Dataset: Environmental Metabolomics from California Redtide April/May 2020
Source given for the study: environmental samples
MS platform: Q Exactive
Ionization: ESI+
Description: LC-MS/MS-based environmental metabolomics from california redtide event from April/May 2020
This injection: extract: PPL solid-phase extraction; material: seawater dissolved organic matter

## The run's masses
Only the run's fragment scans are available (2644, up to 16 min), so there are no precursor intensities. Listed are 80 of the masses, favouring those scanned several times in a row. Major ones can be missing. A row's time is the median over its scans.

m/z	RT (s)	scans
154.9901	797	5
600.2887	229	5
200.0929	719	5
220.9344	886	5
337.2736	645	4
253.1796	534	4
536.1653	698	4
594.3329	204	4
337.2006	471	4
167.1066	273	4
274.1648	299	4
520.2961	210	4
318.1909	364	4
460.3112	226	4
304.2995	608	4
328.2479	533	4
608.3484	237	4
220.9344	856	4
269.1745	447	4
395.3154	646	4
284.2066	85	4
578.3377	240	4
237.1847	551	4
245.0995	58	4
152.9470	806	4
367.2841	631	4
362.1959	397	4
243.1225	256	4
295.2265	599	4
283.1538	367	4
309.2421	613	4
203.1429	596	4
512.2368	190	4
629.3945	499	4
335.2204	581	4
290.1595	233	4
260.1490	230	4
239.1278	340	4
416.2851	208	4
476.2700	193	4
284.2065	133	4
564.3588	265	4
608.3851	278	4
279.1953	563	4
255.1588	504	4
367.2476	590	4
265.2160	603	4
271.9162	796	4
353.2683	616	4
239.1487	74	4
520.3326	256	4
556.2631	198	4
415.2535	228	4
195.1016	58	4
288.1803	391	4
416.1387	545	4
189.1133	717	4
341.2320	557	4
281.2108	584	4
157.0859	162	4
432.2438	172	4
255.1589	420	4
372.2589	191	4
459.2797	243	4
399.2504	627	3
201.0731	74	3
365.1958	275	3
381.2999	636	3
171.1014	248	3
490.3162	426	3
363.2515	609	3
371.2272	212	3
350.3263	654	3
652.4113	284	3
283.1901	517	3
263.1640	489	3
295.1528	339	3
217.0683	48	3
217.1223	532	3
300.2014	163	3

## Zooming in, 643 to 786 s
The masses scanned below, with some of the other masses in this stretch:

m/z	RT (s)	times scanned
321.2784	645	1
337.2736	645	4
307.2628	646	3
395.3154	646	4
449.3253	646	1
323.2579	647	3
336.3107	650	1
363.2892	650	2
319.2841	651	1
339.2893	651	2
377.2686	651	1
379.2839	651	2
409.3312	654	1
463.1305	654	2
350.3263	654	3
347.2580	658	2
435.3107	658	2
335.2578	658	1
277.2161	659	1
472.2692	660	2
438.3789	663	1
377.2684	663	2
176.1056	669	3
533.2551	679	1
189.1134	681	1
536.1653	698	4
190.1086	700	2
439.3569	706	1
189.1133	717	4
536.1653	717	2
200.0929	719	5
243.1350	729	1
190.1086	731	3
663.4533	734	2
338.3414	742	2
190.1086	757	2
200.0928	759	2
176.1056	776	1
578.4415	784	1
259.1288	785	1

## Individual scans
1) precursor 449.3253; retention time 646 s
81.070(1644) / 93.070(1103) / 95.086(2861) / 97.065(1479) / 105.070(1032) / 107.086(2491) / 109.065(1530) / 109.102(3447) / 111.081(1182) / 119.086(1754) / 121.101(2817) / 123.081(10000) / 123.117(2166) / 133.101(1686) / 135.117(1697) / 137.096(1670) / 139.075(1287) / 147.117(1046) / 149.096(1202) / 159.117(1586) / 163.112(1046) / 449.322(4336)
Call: Composition C27H45O5+; not identified further. Another ion of the same compound would help confirm this. Estimated probability 0.97.
Assigned peaks: 449.322 = C27H45O5+ (precursor); 163.112 = C11H15O+; 159.117 = C12H15+; 149.096 = C10H13O+; 147.117 = C11H15+; 139.075 = C8H11O2+; 123.117 = C9H15+; 119.086 = C9H11+; 111.081 = C7H11O+; 109.102 = C8H13+; 109.065 = C7H9O+; 107.086 = C8H11+; 105.070 = C8H9+; 97.065 = C6H9O+; 95.086 = C7H11+; 93.070 = C7H9+; 81.070 = C6H9+

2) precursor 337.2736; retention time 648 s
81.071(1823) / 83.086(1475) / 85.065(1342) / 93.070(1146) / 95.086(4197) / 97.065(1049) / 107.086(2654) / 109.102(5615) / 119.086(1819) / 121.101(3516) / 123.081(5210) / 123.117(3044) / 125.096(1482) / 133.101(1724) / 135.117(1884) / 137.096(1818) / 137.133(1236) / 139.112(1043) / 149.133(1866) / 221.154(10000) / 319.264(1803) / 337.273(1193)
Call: Composition C21H37O3+; not identified further. Estimated probability 0.98.
Assigned peaks: 337.273 = C21H37O3+ (precursor); 319.264 = C21H35O2+; 221.154 = C14H21O2+; 149.133 = C11H17+; 139.112 = C9H15O+; 137.133 = C10H17+; 125.096 = C8H13O+; 123.117 = C9H15+; 119.086 = C9H11+; 109.102 = C8H13+; 107.086 = C8H11+; 97.065 = C6H9O+; 95.086 = C7H11+; 93.070 = C7H9+; 85.065 = C5H9O+; 83.086 = C6H11+; 81.071 = C6H9+

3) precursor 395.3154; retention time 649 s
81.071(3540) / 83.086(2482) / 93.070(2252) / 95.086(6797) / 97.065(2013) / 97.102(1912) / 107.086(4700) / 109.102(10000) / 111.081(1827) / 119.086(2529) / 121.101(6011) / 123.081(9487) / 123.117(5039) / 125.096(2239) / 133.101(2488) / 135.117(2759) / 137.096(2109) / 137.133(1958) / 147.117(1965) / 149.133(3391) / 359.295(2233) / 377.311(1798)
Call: Composition C24H43O4+; not identified further. Estimated probability 0.98.
Assigned peaks: 359.295 = C24H39O2+; 149.133 = C11H17+; 147.117 = C11H15+; 137.133 = C10H17+; 125.096 = C8H13O+; 123.117 = C9H15+; 119.086 = C9H11+; 111.081 = C7H11O+; 109.102 = C8H13+; 107.086 = C8H11+; 97.102 = C7H13+; 97.065 = C6H9O+; 95.086 = C7H11+; 93.070 = C7H9+; 83.086 = C6H11+; 81.071 = C6H9+

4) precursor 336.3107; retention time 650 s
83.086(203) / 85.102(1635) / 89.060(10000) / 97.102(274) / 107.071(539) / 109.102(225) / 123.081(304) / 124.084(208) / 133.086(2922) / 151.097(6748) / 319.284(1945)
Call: Likely Triethylene Glycol Monododecyl Ether, CCCCCCCCCCCCOCCOCCOCCO or a close isomer (C18H38O4, [M+NH4]+). Estimated probability 0.72.
Assigned peaks: 319.284 = C18H39O4+; 151.097 = C6H15O4+; 107.071 = C4H11O3+; 85.102 = C6H13+

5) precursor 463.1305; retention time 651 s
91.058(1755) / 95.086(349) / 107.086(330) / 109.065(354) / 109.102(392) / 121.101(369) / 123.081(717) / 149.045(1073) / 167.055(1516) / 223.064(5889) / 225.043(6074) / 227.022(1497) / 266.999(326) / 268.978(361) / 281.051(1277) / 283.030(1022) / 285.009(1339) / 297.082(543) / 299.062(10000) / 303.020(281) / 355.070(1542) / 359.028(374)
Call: [M+H-2H2O]+ of C23H25F3N2O5S; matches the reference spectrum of CC1CN(c2ccc(OC(F)(F)F)cc2)CC(C)N1S(=O)(=O)c1cccc2c1CC(C(=O)O)C2.
Assigned peaks: 355.070 = C19H10F3N2O2+; 303.020 = C15H6F3N2S+; 299.062 = C16H13NO3S+•; 297.082 = C20H10FN2+; 283.030 = C15H9NO3S+•; 281.051 = C16H11NO2S+•; 91.058 = C4H11S+

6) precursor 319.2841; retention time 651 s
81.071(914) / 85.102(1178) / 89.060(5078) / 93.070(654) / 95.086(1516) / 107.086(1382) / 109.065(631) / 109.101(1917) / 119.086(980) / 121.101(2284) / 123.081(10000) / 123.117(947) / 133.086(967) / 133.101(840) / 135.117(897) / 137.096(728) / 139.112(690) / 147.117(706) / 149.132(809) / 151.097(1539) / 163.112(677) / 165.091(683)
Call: Appears at about the same time as scan 4, and the two masses fit one molecule, C18H38O4, as [M+NH4]+ there and [M+H]+ here. That would make the ion C18H39O4+.
Assigned peaks: 151.097 = C6H15O4+; 149.132 = C11H17+; 147.117 = C11H15+; 139.112 = C9H15O+; 123.117 = C9H15+; 119.086 = C9H11+; 109.101 = C8H13+; 109.065 = C7H9O+; 107.086 = C8H11+; 95.086 = C7H11+; 93.070 = C7H9+; 85.102 = C6H13+; 81.071 = C6H9+

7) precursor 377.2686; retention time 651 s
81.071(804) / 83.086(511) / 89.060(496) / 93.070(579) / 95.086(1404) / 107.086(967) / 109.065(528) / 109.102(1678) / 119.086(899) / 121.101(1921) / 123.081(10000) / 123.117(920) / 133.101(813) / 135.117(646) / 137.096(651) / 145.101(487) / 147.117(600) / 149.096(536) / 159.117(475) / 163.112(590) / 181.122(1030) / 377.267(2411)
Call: Ion formula probably C23H37O4+. Estimated probability 0.76.
Assigned peaks: 377.267 = C23H37O4+ (precursor); 181.122 = C11H17O2+; 163.112 = C11H15O+; 159.117 = C12H15+; 149.096 = C10H13O+; 147.117 = C11H15+; 123.117 = C9H15+; 119.086 = C9H11+; 109.102 = C8H13+; 109.065 = C7H9O+; 107.086 = C8H11+; 95.086 = C7H11+; 93.070 = C7H9+; 83.086 = C6H11+; 81.071 = C6H9+

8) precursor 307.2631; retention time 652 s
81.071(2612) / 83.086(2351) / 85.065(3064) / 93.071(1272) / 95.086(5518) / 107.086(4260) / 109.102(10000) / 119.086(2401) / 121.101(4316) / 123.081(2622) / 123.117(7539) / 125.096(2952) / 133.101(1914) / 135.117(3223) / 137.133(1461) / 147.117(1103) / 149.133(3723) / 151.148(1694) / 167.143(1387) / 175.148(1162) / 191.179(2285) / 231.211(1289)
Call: Ion C20H35O2+, likely [M+H]+ of C20H34O2; structure open. Estimated probability 0.83.
Assigned peaks: 231.211 = C17H27+; 191.179 = C14H23+; 175.148 = C13H19+; 167.143 = C11H19O+; 151.148 = C11H19+; 149.133 = C11H17+; 147.117 = C11H15+; 137.133 = C10H17+; 125.096 = C8H13O+; 123.117 = C9H15+; 119.086 = C9H11+; 109.102 = C8H13+; 107.086 = C8H11+; 95.086 = C7H11+; 93.071 = C7H9+; 85.065 = C5H9O+; 83.086 = C6H11+; 81.071 = C6H9+

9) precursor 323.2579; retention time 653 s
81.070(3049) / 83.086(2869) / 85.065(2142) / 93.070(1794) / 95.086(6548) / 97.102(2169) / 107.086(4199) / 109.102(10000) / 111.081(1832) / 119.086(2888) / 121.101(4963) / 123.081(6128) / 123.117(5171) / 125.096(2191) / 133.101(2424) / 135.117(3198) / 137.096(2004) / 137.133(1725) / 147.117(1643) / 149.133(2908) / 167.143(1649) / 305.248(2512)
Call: Composition C20H35O3+; not identified further. Estimated probability 1.00.
Assigned peaks: 305.248 = C20H33O2+; 167.143 = C11H19O+; 149.133 = C11H17+; 147.117 = C11H15+; 137.133 = C10H17+; 125.096 = C8H13O+; 123.117 = C9H15+; 119.086 = C9H11+; 111.081 = C7H11O+; 109.102 = C8H13+; 107.086 = C8H11+; 97.102 = C7H13+; 95.086 = C7H11+; 93.070 = C7H9+; 85.065 = C5H9O+; 83.086 = C6H11+; 81.070 = C6H9+

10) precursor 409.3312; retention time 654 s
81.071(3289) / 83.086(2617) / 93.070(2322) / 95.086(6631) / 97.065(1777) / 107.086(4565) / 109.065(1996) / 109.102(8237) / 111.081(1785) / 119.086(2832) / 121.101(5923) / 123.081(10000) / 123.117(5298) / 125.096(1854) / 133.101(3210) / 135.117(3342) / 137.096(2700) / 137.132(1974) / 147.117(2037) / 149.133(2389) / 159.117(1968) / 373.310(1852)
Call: Composition C25H45O4+; not identified further. Estimated probability 0.94.
Assigned peaks: 159.117 = C12H15+; 149.133 = C11H17+; 147.117 = C11H15+; 137.132 = C10H17+; 125.096 = C8H13O+; 123.117 = C9H15+; 119.086 = C9H11+; 111.081 = C7H11O+; 109.102 = C8H13+; 109.065 = C7H9O+; 107.086 = C8H11+; 97.065 = C6H9O+; 95.086 = C7H11+; 93.070 = C7H9+; 83.086 = C6H11+; 81.071 = C6H9+

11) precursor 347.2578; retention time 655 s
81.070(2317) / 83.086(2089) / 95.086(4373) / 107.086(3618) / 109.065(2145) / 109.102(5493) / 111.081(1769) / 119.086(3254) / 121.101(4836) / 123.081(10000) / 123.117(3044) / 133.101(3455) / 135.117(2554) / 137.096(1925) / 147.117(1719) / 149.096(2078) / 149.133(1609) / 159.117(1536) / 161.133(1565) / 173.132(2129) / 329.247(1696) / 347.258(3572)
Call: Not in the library, but it fragments like FA 18:4 ethyl ester offset by +42.0106 = +C2H2O. So [M+H]+ of C22H34O3. Treat the relationship as a lead only.
Assigned peaks: 347.258 = C22H35O3+ (precursor); 173.132 = C13H17+; 161.133 = C12H17+; 159.117 = C12H15+; 149.133 = C11H17+; 149.096 = C10H13O+; 147.117 = C11H15+; 123.117 = C9H15+; 119.086 = C9H11+; 111.081 = C7H11O+; 109.102 = C8H13+; 109.065 = C7H9O+; 107.086 = C8H11+; 95.086 = C7H11+; 83.086 = C6H11+; 81.070 = C6H9+

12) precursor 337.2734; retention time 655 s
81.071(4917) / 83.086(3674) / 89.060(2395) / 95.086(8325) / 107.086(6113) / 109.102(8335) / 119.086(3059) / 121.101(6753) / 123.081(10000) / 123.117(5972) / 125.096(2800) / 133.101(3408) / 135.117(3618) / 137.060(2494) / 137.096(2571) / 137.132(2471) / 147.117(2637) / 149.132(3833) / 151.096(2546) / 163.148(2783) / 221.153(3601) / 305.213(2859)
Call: Composition C21H37O3+; not identified further. Estimated probability 0.98.
Assigned peaks: 221.153 = C14H21O2+; 163.148 = C12H19+; 149.132 = C11H17+; 147.117 = C11H15+; 137.132 = C10H17+; 137.060 = C8H9O2+; 125.096 = C8H13O+; 123.117 = C9H15+; 119.086 = C9H11+; 109.102 = C8H13+; 107.086 = C8H11+; 95.086 = C7H11+; 83.086 = C6H11+; 81.071 = C6H9+

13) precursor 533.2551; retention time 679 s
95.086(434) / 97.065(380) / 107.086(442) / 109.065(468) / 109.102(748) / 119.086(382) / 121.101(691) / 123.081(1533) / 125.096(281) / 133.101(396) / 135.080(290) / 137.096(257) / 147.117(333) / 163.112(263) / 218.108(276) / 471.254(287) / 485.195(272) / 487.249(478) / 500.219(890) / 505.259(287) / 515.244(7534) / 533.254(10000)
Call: Ion formula probably C33H33N4O3+. Estimated probability 0.51.
Assigned peaks: 533.254 = C33H33N4O3+ (precursor); 515.244 = C33H31N4O2+; 487.249 = C32H31N4O+; 147.117 = C11H15+; 119.086 = C9H11+; 109.102 = C8H13+; 109.065 = C7H9O+; 107.086 = C8H11+; 97.065 = C6H9O+; 95.086 = C7H11+

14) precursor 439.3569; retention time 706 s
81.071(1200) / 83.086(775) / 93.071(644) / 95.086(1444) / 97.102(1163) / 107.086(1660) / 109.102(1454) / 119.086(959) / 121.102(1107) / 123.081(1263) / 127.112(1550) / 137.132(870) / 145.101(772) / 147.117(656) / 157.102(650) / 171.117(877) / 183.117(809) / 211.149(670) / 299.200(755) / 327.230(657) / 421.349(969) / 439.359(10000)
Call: Composition C30H47O2+; not identified further. Estimated probability 0.99.
Assigned peaks: 439.359 = C30H47O2+ (precursor); 299.200 = C20H27O2+; 211.149 = C16H19+; 183.117 = C14H15+; 171.117 = C13H15+; 157.102 = C12H13+; 147.117 = C11H15+; 137.132 = C10H17+; 127.112 = C8H15O+; 119.086 = C9H11+; 109.102 = C8H13+; 107.086 = C8H11+; 97.102 = C7H13+; 95.086 = C7H11+; 93.071 = C7H9+; 83.086 = C6H11+; 81.071 = C6H9+

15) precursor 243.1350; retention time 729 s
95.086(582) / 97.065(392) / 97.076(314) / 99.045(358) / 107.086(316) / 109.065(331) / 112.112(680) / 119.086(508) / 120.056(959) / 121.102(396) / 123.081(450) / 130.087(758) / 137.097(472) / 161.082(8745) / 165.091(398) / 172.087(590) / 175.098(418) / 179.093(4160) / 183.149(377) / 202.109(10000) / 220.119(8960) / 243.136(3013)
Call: Composition C12H15N6+; not identified further. Another ion of the same compound would help confirm this. Estimated probability 0.98.
Assigned peaks: 243.136 = C12H15N6+ (precursor); 202.109 = C10H12N5+; 175.098 = C9H11N4+; 172.087 = C10H10N3+; 161.082 = C8H9N4+; 120.056 = C6H6N3+; 95.086 = C7H11+

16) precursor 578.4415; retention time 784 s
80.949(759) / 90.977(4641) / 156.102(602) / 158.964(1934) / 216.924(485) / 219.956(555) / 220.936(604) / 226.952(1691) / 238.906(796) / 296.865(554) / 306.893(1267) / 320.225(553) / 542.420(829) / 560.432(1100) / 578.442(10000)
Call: Mass differences fit H2O to 560.432. Fragments with one fitting formula: 156.102 C8H14NO2+. No formula scored well. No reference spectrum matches.

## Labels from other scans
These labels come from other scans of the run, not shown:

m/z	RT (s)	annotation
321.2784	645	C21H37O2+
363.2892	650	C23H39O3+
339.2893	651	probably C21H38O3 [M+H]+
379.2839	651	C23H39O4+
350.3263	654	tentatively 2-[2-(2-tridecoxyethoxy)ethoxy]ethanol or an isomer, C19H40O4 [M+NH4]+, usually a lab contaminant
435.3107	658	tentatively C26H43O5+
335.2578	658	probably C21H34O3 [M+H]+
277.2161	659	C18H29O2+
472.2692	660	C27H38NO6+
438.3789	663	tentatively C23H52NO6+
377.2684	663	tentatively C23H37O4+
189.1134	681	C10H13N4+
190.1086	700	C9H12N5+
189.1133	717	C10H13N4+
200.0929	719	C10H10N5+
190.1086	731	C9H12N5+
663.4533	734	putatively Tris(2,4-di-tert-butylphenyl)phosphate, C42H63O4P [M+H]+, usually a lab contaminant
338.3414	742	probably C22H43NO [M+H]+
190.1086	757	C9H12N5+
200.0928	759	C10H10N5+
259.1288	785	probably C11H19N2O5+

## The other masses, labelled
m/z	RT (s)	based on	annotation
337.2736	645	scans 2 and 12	C21H37O3+
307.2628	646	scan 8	probably C20H34O2 [M+H]+
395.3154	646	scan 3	C24H43O4+
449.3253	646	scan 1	probably C27H45O5+
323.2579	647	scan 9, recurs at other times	C20H35O3+ (perhaps background, or a peak's tail)
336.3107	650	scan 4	likely Triethylene Glycol Monododecyl Ether or an isomer, C18H38O4 [M+NH4]+, usually a lab contaminant
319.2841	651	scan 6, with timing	probably [M+H]+ of the molecule that gives 336.3107 (likely Triethylene Glycol Monododecyl Ether or an isomer), usually a lab contaminant
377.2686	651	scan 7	tentatively C23H37O4+
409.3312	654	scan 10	C25H45O4+
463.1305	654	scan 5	putatively CC1CN(c2ccc(OC(F)(F)F)cc2)CC(C)N1S(=O)(=O)c1cccc2c1CC(C(=O)O)C2, C23H25F3N2O5S [M+H-2H2O]+
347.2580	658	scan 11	probably C22H34O3 [M+H]+
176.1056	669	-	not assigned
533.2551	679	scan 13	tentatively C33H33N4O3+
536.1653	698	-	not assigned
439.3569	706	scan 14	C30H47O2+
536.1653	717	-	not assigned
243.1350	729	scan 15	probably C12H15N6+
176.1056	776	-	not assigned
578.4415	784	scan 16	not assigned

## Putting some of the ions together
- At 650 s, 2 masses probably come from one molecule, likely Triethylene Glycol Monododecyl Ether or an isomer (C18H38O4), usually a lab contaminant: 336.3107 [M+NH4]+ and 319.2841 [M+H]+.